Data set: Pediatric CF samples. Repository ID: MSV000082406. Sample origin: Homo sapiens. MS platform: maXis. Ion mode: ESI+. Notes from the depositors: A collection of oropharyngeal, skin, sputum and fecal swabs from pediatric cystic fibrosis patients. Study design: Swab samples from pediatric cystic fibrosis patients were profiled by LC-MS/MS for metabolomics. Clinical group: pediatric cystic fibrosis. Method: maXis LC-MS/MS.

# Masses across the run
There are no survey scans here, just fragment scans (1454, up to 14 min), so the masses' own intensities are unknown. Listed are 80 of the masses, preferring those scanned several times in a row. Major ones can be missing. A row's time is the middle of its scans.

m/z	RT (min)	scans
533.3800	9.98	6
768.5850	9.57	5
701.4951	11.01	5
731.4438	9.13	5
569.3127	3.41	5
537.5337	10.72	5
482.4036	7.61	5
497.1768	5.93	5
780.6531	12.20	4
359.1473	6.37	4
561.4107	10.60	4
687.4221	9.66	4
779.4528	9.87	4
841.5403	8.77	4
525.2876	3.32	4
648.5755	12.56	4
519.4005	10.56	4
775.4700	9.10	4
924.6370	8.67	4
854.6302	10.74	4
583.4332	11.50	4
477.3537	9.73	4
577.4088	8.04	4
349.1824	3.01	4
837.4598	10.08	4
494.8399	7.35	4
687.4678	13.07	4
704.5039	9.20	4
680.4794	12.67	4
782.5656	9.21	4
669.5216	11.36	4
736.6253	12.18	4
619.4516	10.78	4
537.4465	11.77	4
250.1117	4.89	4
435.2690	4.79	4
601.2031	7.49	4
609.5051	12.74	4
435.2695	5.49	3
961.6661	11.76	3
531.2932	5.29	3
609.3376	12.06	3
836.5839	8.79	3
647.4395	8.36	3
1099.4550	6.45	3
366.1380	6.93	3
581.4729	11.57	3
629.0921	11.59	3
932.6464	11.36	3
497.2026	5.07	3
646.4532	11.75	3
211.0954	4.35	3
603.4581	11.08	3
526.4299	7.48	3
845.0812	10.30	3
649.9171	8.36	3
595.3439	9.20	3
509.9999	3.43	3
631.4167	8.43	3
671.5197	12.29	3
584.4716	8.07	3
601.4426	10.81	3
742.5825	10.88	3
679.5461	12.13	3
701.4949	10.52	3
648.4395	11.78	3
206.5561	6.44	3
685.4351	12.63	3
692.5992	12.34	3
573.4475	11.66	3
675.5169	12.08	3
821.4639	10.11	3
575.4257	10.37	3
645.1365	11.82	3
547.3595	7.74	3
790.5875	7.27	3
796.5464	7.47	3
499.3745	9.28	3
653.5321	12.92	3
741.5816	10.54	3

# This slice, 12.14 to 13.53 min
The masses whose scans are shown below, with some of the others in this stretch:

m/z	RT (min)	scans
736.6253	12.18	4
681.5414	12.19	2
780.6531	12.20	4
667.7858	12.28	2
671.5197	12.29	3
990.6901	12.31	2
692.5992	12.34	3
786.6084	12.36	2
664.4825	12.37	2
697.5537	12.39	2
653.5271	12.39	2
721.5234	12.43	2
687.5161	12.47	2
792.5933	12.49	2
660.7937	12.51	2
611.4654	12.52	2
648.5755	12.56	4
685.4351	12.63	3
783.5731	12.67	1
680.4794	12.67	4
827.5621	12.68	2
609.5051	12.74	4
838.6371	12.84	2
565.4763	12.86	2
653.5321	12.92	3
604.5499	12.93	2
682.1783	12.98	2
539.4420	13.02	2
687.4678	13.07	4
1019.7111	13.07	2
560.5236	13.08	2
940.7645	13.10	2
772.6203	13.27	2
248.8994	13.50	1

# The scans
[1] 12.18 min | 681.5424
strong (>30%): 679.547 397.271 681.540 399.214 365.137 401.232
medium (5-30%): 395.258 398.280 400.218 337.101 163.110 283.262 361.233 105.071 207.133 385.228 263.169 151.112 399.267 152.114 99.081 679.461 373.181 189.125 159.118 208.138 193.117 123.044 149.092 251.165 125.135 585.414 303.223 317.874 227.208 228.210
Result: Fragments with one fitting formula: 123.044 C7H7O2+, 99.081 C6H11O+.

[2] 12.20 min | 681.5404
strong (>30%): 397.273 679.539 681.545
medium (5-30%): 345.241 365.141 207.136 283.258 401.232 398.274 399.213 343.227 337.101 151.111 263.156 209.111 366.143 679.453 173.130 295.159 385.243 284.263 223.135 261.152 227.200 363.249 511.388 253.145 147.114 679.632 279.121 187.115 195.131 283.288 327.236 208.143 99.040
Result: Ion formula probably C42H74NaO5+.

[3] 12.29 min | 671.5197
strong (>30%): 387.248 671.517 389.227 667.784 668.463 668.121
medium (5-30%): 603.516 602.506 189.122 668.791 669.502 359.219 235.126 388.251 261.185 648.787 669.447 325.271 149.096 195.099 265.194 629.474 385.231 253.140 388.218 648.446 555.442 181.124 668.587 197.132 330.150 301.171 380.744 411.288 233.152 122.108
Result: Precursor loses C3H6 to 629.474. Fragments with one fitting formula: 149.096 C10H13O+.

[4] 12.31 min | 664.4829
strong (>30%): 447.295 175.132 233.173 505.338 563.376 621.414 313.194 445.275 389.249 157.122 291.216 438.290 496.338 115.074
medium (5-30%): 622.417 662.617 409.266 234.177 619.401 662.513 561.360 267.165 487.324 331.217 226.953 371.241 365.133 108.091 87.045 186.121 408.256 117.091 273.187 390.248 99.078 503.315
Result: Fragments with one fitting formula: 157.122 C9H17O2+, 117.091 C6H13O2+.

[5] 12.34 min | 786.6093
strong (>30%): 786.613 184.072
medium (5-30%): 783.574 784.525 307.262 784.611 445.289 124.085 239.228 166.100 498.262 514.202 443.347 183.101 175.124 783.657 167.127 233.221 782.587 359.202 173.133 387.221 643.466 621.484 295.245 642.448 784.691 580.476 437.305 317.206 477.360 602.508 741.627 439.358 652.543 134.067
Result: Fragments with one fitting formula: 173.133 C13H17+.

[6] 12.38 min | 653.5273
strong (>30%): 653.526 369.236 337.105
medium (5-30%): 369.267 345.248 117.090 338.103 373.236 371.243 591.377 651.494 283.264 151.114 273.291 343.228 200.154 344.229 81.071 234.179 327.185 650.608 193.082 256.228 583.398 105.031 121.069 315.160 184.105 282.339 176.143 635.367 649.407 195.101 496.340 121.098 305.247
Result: Not annotated.

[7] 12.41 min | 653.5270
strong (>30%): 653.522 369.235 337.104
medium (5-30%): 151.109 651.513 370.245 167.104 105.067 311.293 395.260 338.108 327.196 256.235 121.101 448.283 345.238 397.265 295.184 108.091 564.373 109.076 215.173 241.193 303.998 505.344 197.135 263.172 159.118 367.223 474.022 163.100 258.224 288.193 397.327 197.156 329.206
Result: Fragments with one fitting formula: 121.101 C9H13+, 109.076 C6H9N2+.

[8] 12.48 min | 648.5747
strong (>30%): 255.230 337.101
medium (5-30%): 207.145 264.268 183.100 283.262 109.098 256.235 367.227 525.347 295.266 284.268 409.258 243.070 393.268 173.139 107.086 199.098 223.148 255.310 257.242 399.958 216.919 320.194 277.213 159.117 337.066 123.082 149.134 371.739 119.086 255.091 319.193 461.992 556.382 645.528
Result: Fragments with one fitting formula: 173.139 C7H17N4O+, 159.117 C12H15+, 119.086 C9H11+.

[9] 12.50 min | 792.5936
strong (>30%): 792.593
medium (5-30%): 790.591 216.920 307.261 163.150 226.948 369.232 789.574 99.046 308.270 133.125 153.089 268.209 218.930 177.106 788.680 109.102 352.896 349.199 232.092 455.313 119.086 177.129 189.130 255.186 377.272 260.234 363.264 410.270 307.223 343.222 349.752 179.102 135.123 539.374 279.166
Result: Ion formula probably C44H83NNaO9+. Another ion of the same compound would help confirm this.

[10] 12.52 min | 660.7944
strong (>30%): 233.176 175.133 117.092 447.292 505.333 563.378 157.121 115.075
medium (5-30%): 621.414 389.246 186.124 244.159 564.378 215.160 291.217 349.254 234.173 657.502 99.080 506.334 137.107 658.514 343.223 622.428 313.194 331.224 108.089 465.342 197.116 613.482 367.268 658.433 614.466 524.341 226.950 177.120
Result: Fragments with one fitting formula: 137.107 C8H13N2+, 99.080 C6H11O+.

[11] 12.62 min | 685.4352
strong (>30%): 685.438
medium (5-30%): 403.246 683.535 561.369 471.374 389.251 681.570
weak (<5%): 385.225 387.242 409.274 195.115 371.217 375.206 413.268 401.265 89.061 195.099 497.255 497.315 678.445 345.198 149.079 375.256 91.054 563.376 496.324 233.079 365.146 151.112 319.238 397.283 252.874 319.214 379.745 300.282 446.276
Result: Ion formula probably C42H63NaO4P+. Another ion of the same compound would help confirm this.

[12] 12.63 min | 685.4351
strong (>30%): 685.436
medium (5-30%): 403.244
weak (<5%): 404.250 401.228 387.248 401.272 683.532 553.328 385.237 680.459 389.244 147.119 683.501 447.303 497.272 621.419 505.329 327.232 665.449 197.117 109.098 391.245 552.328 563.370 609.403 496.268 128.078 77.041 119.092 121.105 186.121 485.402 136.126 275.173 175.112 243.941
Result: Ion formula probably C42H63NaO4P+. Another ion of the same compound would help confirm this.

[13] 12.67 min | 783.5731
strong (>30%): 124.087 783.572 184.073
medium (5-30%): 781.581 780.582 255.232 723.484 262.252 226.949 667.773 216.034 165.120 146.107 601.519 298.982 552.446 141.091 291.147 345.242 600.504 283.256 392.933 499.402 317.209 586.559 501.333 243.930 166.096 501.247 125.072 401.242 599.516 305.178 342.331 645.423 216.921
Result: Fragments with one fitting formula: 141.091 C8H13O2+, 124.087 C6H10N3+.

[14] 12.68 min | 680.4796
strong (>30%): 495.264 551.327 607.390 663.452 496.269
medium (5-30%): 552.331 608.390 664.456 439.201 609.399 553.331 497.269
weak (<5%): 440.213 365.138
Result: [M+NH4]+ of C42H63O4P, probably Tris(2,4-di-tert-butylphenyl)phosphate, CC(C)(C)c1ccc(OP(=O)(Oc2ccc(C(C)(C)C)cc2C(C)(C)C)Oc2ccc(C(C)(C)C)cc2C(C)(C)C)c(C(C)(C)C)c1. Confidence 0.80.
Peaks: 663.452 C42H64O4P+ loss of NH3; 607.390 C38H56O4P+ loss of C4H11N; 551.327 C34H48O4P+ loss of C8H19N; 495.264 C30H40O4P+ loss of C12H27N; 439.201 C26H32O4P+
Chance of each structure for C42H63O4P [M+NH4]+: Tris(2,4-di-tert-butylphenyl)phosphate, CC(C)(C)c1ccc(OP(=O)(Oc2ccc(C(C)(C)C)cc2C(C)(C)C)Oc2ccc(C(C)(C)C)cc2C(C)(C)C)c(C(C)(C)C)c1 80%; none of these 20%

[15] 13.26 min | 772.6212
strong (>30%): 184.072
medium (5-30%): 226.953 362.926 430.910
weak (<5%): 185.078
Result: ether phosphatidylcholine; PC O-36:2; C44H86NO7P; [M+H]+.
Peaks: 184.072 C5H15NO4P+

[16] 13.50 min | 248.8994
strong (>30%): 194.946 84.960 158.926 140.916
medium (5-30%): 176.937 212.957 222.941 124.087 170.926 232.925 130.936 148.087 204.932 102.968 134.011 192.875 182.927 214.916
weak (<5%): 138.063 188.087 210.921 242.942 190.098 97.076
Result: Reads as inorganic or metal-containing ion. Confidence 0.65.

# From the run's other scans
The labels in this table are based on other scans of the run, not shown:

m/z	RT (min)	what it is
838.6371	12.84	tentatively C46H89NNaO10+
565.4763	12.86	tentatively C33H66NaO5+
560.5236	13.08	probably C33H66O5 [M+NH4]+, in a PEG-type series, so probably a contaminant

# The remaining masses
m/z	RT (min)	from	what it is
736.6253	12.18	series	likely a PEG-type polymer or detergent, one of a series 44.026 Da apart in neutral mass
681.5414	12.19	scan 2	tentatively C42H74NaO5+
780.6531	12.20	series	likely a PEG-type polymer or detergent, one of a series 44.026 Da apart in neutral mass
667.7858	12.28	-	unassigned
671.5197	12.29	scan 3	unassigned
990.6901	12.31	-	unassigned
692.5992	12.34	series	likely a PEG-type polymer or detergent, one of a series 44.026 Da apart in neutral mass
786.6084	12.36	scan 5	unassigned
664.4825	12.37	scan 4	unassigned
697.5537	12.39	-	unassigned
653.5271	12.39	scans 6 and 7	unassigned
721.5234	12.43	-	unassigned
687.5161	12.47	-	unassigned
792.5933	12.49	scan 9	tentatively C44H83NNaO9+
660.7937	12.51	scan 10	unassigned
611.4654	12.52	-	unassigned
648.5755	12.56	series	likely a PEG-type polymer or detergent, one of a series 44.026 Da apart in neutral mass
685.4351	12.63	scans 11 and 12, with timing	probably [M+Na]+ of the molecule that gives 680.4794 (likely Tris(2,4-di-tert-butylphenyl)phosphate), usually a lab contaminant
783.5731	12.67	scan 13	unassigned
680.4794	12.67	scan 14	likely Tris(2,4-di-tert-butylphenyl)phosphate, C42H63O4P [M+NH4]+, usually a lab contaminant
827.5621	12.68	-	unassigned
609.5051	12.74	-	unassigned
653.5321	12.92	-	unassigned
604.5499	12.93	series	likely a PEG-type polymer or detergent, one of a series 44.026 Da apart in neutral mass
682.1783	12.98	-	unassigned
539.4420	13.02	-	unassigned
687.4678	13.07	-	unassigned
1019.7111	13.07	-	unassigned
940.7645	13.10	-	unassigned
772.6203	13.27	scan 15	PC O-36:2, C44H86NO7P [M+H]+
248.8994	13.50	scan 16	probably an inorganic or metal-containing ion

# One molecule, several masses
- At 12.67 min, 2 masses probably come from one molecule, likely Tris(2,4-di-tert-butylphenyl)phosphate (C42H63O4P), usually a lab contaminant: 680.4794 [M+NH4]+ and 685.4351 [M+Na]+.